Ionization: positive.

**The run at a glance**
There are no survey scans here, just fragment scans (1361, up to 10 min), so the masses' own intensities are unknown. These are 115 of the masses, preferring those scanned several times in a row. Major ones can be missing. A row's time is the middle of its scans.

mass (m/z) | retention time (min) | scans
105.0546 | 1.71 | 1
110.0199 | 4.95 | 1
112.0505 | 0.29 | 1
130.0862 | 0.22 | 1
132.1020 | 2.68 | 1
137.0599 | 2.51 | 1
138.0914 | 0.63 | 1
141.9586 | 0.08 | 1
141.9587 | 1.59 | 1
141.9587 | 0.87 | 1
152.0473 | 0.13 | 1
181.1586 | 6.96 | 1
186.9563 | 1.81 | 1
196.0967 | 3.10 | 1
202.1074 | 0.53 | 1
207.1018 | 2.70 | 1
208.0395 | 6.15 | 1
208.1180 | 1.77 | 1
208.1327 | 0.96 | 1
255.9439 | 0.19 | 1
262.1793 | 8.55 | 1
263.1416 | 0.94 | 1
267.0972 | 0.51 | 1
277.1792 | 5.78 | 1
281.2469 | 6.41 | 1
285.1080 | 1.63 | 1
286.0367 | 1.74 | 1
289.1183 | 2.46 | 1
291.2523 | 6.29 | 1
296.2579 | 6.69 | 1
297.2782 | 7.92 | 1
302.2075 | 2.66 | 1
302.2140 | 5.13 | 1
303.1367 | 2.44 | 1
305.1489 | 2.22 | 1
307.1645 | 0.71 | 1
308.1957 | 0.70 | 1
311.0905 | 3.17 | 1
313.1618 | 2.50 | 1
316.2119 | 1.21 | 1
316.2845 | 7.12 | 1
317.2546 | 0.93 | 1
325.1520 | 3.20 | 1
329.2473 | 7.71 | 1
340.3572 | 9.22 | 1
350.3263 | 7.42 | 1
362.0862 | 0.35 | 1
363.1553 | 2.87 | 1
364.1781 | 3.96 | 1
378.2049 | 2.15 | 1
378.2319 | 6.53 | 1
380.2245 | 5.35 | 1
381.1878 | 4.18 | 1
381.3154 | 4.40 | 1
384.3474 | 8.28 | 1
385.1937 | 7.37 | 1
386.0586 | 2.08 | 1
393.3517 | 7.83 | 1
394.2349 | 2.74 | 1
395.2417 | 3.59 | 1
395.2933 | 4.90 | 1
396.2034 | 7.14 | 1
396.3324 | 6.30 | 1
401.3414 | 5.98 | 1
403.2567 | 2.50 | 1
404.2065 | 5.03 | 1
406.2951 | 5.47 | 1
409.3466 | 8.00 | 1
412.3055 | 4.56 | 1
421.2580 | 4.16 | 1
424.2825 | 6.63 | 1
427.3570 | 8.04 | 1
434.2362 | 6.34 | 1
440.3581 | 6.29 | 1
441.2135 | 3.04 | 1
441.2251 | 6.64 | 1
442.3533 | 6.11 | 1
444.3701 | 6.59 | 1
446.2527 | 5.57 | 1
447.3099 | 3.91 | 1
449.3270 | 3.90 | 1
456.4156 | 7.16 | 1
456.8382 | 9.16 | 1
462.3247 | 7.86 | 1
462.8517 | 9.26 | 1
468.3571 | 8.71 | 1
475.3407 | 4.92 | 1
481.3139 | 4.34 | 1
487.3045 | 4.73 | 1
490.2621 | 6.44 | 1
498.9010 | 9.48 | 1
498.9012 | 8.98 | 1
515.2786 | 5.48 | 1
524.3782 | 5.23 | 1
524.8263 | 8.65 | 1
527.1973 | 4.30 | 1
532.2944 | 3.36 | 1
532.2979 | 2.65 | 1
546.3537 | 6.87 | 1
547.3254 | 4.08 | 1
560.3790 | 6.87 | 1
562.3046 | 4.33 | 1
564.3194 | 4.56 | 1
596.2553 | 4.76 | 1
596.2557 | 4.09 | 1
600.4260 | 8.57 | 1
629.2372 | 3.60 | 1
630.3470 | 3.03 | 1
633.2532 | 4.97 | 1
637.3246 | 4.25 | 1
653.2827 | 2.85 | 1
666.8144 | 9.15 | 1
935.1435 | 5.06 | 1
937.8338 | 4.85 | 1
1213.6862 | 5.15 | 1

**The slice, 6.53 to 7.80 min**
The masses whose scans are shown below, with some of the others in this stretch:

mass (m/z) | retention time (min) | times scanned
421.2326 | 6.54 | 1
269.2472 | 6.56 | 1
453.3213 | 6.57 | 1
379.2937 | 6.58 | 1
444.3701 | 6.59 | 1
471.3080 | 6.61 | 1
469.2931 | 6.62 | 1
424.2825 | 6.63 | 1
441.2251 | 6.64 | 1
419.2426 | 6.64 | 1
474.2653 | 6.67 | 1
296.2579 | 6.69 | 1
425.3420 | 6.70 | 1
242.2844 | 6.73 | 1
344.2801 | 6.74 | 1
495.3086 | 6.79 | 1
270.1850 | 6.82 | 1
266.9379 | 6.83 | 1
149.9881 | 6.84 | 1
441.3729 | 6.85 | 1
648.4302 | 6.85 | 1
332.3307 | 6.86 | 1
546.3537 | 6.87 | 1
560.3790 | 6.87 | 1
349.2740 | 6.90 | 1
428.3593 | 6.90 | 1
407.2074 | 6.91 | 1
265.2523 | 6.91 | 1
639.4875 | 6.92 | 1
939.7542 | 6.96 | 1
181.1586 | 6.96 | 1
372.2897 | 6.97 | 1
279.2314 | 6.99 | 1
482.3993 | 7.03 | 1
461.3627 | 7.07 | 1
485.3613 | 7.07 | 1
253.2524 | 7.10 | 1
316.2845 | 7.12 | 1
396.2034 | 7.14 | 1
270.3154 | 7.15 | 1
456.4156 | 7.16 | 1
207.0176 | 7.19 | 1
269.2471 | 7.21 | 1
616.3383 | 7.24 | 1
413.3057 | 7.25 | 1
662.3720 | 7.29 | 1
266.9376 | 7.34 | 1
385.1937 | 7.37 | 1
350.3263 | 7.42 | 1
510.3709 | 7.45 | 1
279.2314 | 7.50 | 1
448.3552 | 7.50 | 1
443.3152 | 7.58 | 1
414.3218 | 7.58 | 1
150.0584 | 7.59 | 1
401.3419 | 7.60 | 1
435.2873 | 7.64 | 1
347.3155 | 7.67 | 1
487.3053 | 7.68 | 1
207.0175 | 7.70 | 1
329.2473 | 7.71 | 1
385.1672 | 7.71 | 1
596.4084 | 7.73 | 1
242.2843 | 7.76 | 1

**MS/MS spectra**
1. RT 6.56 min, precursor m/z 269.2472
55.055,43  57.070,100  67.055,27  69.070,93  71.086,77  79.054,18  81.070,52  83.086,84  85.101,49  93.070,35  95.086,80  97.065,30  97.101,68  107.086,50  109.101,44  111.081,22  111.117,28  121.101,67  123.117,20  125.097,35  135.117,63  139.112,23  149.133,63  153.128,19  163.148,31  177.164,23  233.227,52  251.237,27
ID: Composition C17H33O2+; not identified further. Class: Fatty Acyls.
Ranked candidates for C17H34O3 [M+H-H2O]+:
0.07 methyl 7-hydroxyhexadecanoate, CCCCCCCCCC(O)CCCCCC(=O)OC
0.07 methyl 10-hydroxyhexadecanoate, CCCCCCC(O)CCCCCCCCC(=O)OC
0.06 methyl 8-hydroxyhexadecanoate, CCCCCCCCC(O)CCCCCCC(=O)OC
0.05 methyl 6-hydroxyhexadecanoate, CCCCCCCCCCC(O)CCCCC(=O)OC
0.03 methyl 9-hydroxyhexadecanoate, CCCCCCCC(O)CCCCCCCC(=O)OC
0.72 other
Assigned peaks:
55.055 C4H7+
57.070 C4H9+
67.055 C5H7+
69.070 C5H9+
71.086 C5H11+
79.054 C6H7+
81.070 C6H9+
83.086 C6H11+
85.101 C6H13+
93.070 C7H9+
95.086 C7H11+
97.065 C6H9O+
97.101 C7H13+
107.086 C8H11+
109.101 C8H13+
111.081 C7H11O+
111.117 C8H15+
121.101 C9H13+
123.117 C9H15+
125.097 C8H13O+
135.117 C10H15+
139.112 C9H15O+
153.128 C10H17O+
233.227 C17H29+ (loss of 2 H2O)
251.237 C17H31O+ (loss of H2O)

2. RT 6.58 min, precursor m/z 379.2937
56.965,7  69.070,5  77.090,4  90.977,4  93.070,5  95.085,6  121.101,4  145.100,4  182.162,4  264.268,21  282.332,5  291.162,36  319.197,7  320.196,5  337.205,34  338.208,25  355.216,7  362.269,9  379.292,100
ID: Mass differences fit NH3 to 362.269. By mass alone: 121.101 C9H13+, 95.085 C7H11+, 93.070 C7H9+, 69.070 C5H9+.

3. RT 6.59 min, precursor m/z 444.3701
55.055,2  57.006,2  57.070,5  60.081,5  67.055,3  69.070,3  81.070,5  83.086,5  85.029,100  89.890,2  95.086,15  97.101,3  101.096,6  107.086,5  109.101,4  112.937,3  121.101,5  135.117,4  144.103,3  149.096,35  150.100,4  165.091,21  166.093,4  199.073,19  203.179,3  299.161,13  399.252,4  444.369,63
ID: CAR 18:0;O, C25H49NO5, [M+H]+; acylcarnitine by its class-specific fragments. The places of the oxygens and of any double bond are not determined.
Assigned peaks:
57.070 C4H9+
60.081 C3H10N+
81.070 C6H9+
83.086 C6H11+
85.029 C4H5O2+
95.086 C7H11+
101.096 C6H13O+
107.086 C8H11+
121.101 C9H13+
135.117 C10H15+
149.096 C10H13O+
165.091 C10H13O2+
444.369 precursor

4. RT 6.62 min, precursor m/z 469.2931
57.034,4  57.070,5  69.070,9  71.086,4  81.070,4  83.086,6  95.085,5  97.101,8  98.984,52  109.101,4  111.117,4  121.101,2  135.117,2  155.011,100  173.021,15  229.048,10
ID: Lipid LPG O-16:1 (C22H45O8P, [M+H]+); chains and positions are not fixed.
Assigned peaks:
57.034 C3H5O+
57.070 C4H9+
69.070 C5H9+
71.086 C5H11+
83.086 C6H11+
95.085 C7H11+
97.101 C7H13+
98.984 H4O4P+
109.101 C8H13+
111.117 C8H15+
155.011 C3H8O5P+
173.021 C3H10O6P+
229.048 C6H14O7P+

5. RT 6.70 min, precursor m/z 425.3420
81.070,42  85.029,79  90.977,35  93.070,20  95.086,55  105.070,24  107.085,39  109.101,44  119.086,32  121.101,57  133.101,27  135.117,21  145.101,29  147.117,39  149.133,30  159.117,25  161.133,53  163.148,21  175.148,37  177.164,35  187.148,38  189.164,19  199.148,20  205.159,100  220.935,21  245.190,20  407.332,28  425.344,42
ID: Composition C29H45O2+; not identified further.
Assigned peaks:
81.070 C6H9+
85.029 C4H5O2+
93.070 C7H9+
95.086 C7H11+
105.070 C8H9+
107.085 C8H11+
109.101 C8H13+
119.086 C9H11+
121.101 C9H13+
133.101 C10H13+
135.117 C10H15+
145.101 C11H13+
147.117 C11H15+
149.133 C11H17+
159.117 C12H15+
161.133 C12H17+
163.148 C12H19+
175.148 C13H19+
177.164 C13H21+
187.148 C14H19+
189.164 C14H21+
199.148 C15H19+
205.159 C14H21O+
245.190 C17H25O+
407.332 C29H43O+ (loss of H2O)
425.344 precursor

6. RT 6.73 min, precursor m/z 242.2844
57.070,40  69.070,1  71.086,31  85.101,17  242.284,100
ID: Composition C16H36N+; not identified further. Class: Organonitrogen compounds.
Assigned peaks:
57.070 C4H9+
71.086 C5H11+
85.101 C6H13+
242.284 precursor

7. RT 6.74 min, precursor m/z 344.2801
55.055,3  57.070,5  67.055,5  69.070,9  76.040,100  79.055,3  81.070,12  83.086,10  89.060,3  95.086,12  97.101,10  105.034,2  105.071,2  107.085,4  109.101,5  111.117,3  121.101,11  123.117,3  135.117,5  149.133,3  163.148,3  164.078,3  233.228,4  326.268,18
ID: Composition C19H38NO4+; not identified further. Class: Carboxylic acids and derivatives.
Assigned peaks:
57.070 C4H9+
67.055 C5H7+
69.070 C5H9+
76.040 C2H6NO2+
81.070 C6H9+
83.086 C6H11+
95.086 C7H11+
97.101 C7H13+
109.101 C8H13+
121.101 C9H13+
135.117 C10H15+
326.268 C19H36NO3+ (loss of H2O)

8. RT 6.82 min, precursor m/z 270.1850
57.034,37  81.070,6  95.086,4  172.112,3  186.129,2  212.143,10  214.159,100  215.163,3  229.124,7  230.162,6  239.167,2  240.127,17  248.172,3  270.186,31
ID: Likely formula C18H23NO ([M+H]+, ion C18H24NO+).
Assigned peaks:
57.034 C3H5O+
81.070 C6H9+
212.143 C15H18N+ (loss of C3H6O)
214.159 C15H20N+ (loss of C3H4O)
270.186 precursor

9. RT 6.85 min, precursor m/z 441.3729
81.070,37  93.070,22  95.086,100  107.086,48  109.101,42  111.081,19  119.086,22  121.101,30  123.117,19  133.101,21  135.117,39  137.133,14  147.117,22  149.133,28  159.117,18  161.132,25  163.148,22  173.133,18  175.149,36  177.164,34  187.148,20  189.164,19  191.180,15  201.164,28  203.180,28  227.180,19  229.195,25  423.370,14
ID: Likely formula C30H48O2 ([M+H]+, ion C30H49O2+). Class: Prenol lipids.
Ranked candidates:
0.22 Soyaspongenol C, CC1(C)C=CC2(C)CCC3(C)C(=CCC4C5(C)CCC(O)C(C)(CO)C5CCC43C)C2C1 as [M+H]+
0.08 soyasapogenol B, CC1(C)CC(O)C2(C)CCC3(C)C(=CCC4C5(C)CCC(O)C(C)(CO)C5CCC43C)C2C1 as [M+H-H2O]+
0.03 CC1C(=O)CCC2C1(C)CCC1C2(C)CCC2(C)C3CC(C)(CO)CCC3(CO)CCC12C as [M+H-H2O]+
0.67 other
Assigned peaks:
81.070 C6H9+
93.070 C7H9+
95.086 C7H11+
107.086 C8H11+
109.101 C8H13+
111.081 C7H11O+
119.086 C9H11+
121.101 C9H13+
123.117 C9H15+
133.101 C10H13+
135.117 C10H15+
137.133 C10H17+
147.117 C11H15+
149.133 C11H17+
159.117 C12H15+
161.132 C12H17+
163.148 C12H19+
173.133 C13H17+
175.149 C13H19+
177.164 C13H21+
187.148 C14H19+
189.164 C14H21+
191.180 C14H23+
201.164 C15H21+
203.180 C15H23+
227.180 C17H23+
229.195 C17H25+

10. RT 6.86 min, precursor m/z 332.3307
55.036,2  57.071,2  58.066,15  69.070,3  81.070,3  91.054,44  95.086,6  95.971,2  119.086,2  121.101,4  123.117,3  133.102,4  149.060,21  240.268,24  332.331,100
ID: Benzyl-dimethyl-tetradecylammonium, CCCCCCCCCCCCCC[N+](C)(C)Cc1ccccc1 or a close isomer (C23H42N, [M]+).
Assigned peaks:
57.071 C4H9+
58.066 C3H8N+
69.070 C5H9+
81.070 C6H9+
91.054 C7H7+
95.086 C7H11+
119.086 C9H11+
121.101 C9H13+
123.117 C9H15+
133.102 C10H13+
240.268 C16H34N+ (loss of C7H8)
332.331 precursor

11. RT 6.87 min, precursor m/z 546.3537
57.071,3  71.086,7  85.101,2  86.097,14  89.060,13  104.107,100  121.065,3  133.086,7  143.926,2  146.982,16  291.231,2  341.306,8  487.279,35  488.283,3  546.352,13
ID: [M+Na]+ of LPC 18:0, C26H54NO7P; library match, given at the level the spectrum supports. Compound class: lysophosphatidylcholine.
Assigned peaks:
86.097 C5H12N+
104.107 C5H14NO+
121.065 C8H9O+
146.982 C2H5NaO4P+
341.306 C21H41O3+
487.279 C23H45NaO7P+ (loss of C3H9N)
546.352 precursor

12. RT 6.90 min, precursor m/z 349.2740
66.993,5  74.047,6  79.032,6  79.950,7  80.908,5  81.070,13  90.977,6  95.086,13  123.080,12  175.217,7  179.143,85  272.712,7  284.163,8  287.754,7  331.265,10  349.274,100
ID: Composition C22H37O3+; not identified further.
Assigned peaks:
81.070 C6H9+
95.086 C7H11+
123.080 C8H11O+
179.143 C12H19O+
331.265 C22H35O2+ (loss of H2O)
349.274 precursor

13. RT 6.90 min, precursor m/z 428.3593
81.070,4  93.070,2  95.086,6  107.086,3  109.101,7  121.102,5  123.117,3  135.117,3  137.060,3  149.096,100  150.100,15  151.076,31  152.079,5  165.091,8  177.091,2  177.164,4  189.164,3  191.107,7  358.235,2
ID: Ion formula probably C29H47O2+. What was isolated is the M+1 isotope of that ion.

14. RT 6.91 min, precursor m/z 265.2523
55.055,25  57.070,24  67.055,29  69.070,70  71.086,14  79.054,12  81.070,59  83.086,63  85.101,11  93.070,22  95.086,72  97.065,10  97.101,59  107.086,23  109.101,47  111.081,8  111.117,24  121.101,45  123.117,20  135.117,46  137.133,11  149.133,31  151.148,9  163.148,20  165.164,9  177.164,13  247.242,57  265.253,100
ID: Composition C18H33O+; not identified further. Class: Fatty Acyls.
Assigned peaks:
55.055 C4H7+
57.070 C4H9+
67.055 C5H7+
69.070 C5H9+
71.086 C5H11+
79.054 C6H7+
81.070 C6H9+
83.086 C6H11+
85.101 C6H13+
93.070 C7H9+
95.086 C7H11+
97.065 C6H9O+
97.101 C7H13+
107.086 C8H11+
109.101 C8H13+
111.081 C7H11O+
111.117 C8H15+
121.101 C9H13+
123.117 C9H15+
135.117 C10H15+
137.133 C10H17+
149.133 C11H17+
151.148 C11H19+
163.148 C12H19+
165.164 C12H21+
177.164 C13H21+ (loss of C5H12O)
247.242 C18H31+ (loss of H2O)
265.253 precursor

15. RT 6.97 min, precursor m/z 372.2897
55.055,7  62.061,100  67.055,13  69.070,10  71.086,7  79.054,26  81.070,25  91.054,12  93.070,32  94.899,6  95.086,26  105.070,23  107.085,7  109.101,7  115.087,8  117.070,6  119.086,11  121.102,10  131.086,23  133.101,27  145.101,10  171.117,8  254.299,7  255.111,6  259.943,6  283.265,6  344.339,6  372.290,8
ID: N-acylethanolamine; NAE 22:6; C24H37NO2; [M+H]+.
Assigned peaks:
55.055 C4H7+
62.061 C2H8NO+
67.055 C5H7+
69.070 C5H9+
71.086 C5H11+
79.054 C6H7+
81.070 C6H9+
91.054 C7H7+
93.070 C7H9+
95.086 C7H11+
105.070 C8H9+
107.085 C8H11+
109.101 C8H13+
117.070 C9H9+
119.086 C9H11+
121.102 C9H13+
131.086 C10H11+
133.101 C10H13+
145.101 C11H13+
171.117 C13H15+
372.290 precursor

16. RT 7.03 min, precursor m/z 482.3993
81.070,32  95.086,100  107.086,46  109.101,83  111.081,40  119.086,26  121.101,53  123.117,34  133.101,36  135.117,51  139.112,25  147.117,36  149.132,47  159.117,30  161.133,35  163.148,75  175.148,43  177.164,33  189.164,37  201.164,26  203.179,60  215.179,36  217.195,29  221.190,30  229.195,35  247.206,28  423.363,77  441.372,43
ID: Ion formula probably C32H52NO2+. Another ion of the same compound would help confirm this.
Assigned peaks:
81.070 C6H9+
95.086 C7H11+
107.086 C8H11+
109.101 C8H13+
111.081 C7H11O+
119.086 C9H11+
121.101 C9H13+
123.117 C9H15+
133.101 C10H13+
135.117 C10H15+
139.112 C9H15O+
147.117 C11H15+
149.132 C11H17+
159.117 C12H15+
161.133 C12H17+
163.148 C12H19+
175.148 C13H19+
177.164 C13H21+
189.164 C14H21+
201.164 C15H21+
203.179 C15H23+
215.179 C16H23+
217.195 C16H25+
221.190 C15H25O+
229.195 C17H25+
247.206 C17H27O+
423.363 C30H47O+ (loss of C2H5NO)
441.372 C30H49O2+ (loss of C2H3N)

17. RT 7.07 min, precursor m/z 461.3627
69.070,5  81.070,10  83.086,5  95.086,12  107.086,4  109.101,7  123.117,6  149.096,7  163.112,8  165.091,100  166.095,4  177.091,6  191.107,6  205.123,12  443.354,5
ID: Composition C29H49O4+; not identified further. Class: Prenol lipids.
Assigned peaks:
69.070 C5H9+
81.070 C6H9+
83.086 C6H11+
95.086 C7H11+
109.101 C8H13+
123.117 C9H15+
149.096 C10H13O+
163.112 C11H15O+
165.091 C10H13O2+
177.091 C11H13O2+
191.107 C12H15O2+
205.123 C13H17O2+
443.354 C29H47O3+ (loss of H2O)

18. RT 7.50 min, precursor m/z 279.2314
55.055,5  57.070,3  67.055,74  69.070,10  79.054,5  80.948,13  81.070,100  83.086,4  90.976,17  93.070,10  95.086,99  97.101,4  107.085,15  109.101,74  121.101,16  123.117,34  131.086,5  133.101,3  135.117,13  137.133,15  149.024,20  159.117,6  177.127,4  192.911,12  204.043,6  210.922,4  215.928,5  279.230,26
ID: Composition C18H31O2+; not identified further. Class: Fatty Acyls.
Assigned peaks:
55.055 C4H7+
67.055 C5H7+
69.070 C5H9+
79.054 C6H7+
81.070 C6H9+
93.070 C7H9+
95.086 C7H11+
97.101 C7H13+
107.085 C8H11+
109.101 C8H13+
121.101 C9H13+
123.117 C9H15+
131.086 C10H11+
135.117 C10H15+
137.133 C10H17+
279.230 precursor

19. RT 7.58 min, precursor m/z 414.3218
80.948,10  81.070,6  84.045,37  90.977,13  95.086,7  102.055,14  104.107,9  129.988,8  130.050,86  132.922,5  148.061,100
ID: [M+H]+, C23H43NO5, N(C(=O)CCCCCCCCCCCCCCCCC)C(CCC(=O)O)C(=O)O, Glu-C18:0 [level 2] Branching and double-bond position are not determined by this spectrum.
Assigned peaks:
81.070 C6H9+
84.045 C4H6NO+
95.086 C7H11+
102.055 C4H8NO2+
130.050 C5H8NO3+
148.061 C5H10NO4+

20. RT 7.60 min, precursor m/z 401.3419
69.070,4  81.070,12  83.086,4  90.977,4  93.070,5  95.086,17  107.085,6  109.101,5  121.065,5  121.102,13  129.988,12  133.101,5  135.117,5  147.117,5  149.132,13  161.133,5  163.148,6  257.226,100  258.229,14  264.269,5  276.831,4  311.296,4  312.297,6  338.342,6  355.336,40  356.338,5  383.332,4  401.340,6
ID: Composition C27H45O2+; not identified further.
Assigned peaks:
69.070 C5H9+
81.070 C6H9+
83.086 C6H11+
93.070 C7H9+
95.086 C7H11+
107.085 C8H11+
109.101 C8H13+
121.065 C8H9O+
121.102 C9H13+
133.101 C10H13+
135.117 C10H15+
147.117 C11H15+
149.132 C11H17+
161.133 C12H17+
163.148 C12H19+
257.226 C19H29+
311.296 C20H39O2+ (loss of C7H6)
355.336 C26H43+ (loss of CH2O2)
401.340 precursor

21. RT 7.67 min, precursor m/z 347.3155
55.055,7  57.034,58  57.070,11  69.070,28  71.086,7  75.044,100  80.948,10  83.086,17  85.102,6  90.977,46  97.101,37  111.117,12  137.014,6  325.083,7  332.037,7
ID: Likely formula C20H42O4 ([M+H]+, ion C20H43O4+).
Ranked candidates for C20H42O4 [M+H]+:
0.05 3-(2-hydroxyheptadecoxy)propane-1,2-diol, CCCCCCCCCCCCCCCC(O)COCC(O)CO
0.05 1-O-(2R-methoxy-hexadecyl)-glycerol, CCCCCCCCCCCCCCC(COCC(O)CO)OC
0.90 other
Assigned peaks:
55.055 C4H7+
57.034 C3H5O+
57.070 C4H9+
69.070 C5H9+
71.086 C5H11+
75.044 C3H7O2+
83.086 C6H11+
85.102 C6H13+
97.101 C7H13+
111.117 C8H15+

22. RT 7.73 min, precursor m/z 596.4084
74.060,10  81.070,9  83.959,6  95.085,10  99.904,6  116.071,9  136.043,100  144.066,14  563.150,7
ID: By mass alone: 144.066 C6H10NO3+, 116.071 C5H10NO2+, 95.085 C7H11+, 81.070 C6H9+, 74.060 C3H8NO+.

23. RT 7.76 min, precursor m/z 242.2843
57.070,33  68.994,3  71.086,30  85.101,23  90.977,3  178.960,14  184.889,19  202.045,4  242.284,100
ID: Composition C16H36N+; not identified further. Class: Organonitrogen compounds.
Assigned peaks:
57.070 C4H9+
71.086 C5H11+
85.101 C6H13+
242.284 precursor

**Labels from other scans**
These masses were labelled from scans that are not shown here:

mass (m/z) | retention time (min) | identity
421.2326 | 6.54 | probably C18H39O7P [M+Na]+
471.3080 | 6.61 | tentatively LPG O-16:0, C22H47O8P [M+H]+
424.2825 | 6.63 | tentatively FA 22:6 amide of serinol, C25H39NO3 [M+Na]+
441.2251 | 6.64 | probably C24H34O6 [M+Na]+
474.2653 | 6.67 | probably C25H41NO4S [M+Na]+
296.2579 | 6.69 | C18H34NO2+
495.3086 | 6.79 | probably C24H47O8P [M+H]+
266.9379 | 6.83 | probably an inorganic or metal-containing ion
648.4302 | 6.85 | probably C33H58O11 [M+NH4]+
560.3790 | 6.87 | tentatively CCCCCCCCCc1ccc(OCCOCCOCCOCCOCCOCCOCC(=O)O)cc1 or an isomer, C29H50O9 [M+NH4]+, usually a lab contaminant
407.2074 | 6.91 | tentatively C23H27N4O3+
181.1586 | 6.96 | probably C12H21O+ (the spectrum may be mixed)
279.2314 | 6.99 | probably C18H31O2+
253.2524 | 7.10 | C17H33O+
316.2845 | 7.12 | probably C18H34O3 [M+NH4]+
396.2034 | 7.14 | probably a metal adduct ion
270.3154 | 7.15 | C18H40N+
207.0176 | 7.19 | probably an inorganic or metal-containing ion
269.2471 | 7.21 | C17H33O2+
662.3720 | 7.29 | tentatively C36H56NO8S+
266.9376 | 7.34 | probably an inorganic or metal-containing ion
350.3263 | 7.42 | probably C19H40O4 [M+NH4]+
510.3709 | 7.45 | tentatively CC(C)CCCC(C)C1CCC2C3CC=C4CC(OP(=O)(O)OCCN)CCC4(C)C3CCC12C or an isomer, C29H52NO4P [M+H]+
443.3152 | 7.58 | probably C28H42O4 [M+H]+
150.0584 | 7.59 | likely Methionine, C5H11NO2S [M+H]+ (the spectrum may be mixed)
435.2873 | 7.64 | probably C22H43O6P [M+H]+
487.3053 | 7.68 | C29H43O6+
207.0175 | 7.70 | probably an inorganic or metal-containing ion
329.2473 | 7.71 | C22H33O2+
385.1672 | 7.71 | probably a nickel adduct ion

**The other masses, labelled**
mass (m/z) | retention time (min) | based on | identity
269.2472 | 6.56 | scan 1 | C17H33O2+
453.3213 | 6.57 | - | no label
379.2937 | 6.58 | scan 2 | no label
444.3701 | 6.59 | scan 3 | CAR 18:0;O, C25H49NO5 [M+H]+
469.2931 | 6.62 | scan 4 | LPG O-16:1, C22H45O8P [M+H]+
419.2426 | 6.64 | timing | probably [M+H]+ of the molecule that gives 441.2251 (C24H34O6)
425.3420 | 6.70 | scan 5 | C29H45O2+
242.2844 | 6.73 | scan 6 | C16H36N+
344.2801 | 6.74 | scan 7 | C19H38NO4+
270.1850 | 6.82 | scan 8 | probably C18H23NO [M+H]+
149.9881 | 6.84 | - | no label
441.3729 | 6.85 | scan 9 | probably C30H48O2 [M+H]+
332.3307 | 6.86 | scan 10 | Benzyl-dimethyl-tetradecylammonium or an isomer, C23H42N [M]+, usually a lab contaminant
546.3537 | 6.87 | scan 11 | putatively LPC 18:0, C26H54NO7P [M+Na]+
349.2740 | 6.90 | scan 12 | C22H37O3+
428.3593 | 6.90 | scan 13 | perhaps an isotope peak of C29H47O2+
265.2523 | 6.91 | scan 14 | C18H33O+
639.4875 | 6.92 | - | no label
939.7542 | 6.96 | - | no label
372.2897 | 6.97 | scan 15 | NAE 22:6, C24H37NO2 [M+H]+
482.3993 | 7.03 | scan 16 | tentatively C32H52NO2+
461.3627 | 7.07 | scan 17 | C29H49O4+
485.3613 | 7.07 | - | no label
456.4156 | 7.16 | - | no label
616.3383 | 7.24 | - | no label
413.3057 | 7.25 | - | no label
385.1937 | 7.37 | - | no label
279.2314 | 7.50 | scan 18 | C18H31O2+
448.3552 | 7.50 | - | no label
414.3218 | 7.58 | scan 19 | putatively Glu-C18:0 or an isomer, C23H43NO5 [M+H]+
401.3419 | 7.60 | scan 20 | C27H45O2+
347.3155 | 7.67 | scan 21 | probably C20H42O4 [M+H]+
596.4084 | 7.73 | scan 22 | no label
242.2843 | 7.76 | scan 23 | C16H36N+

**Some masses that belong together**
- At 6.64 min, 2 masses probably come from one molecule, C24H34O6: 441.2251 [M+Na]+ and 419.2426 [M+H]+.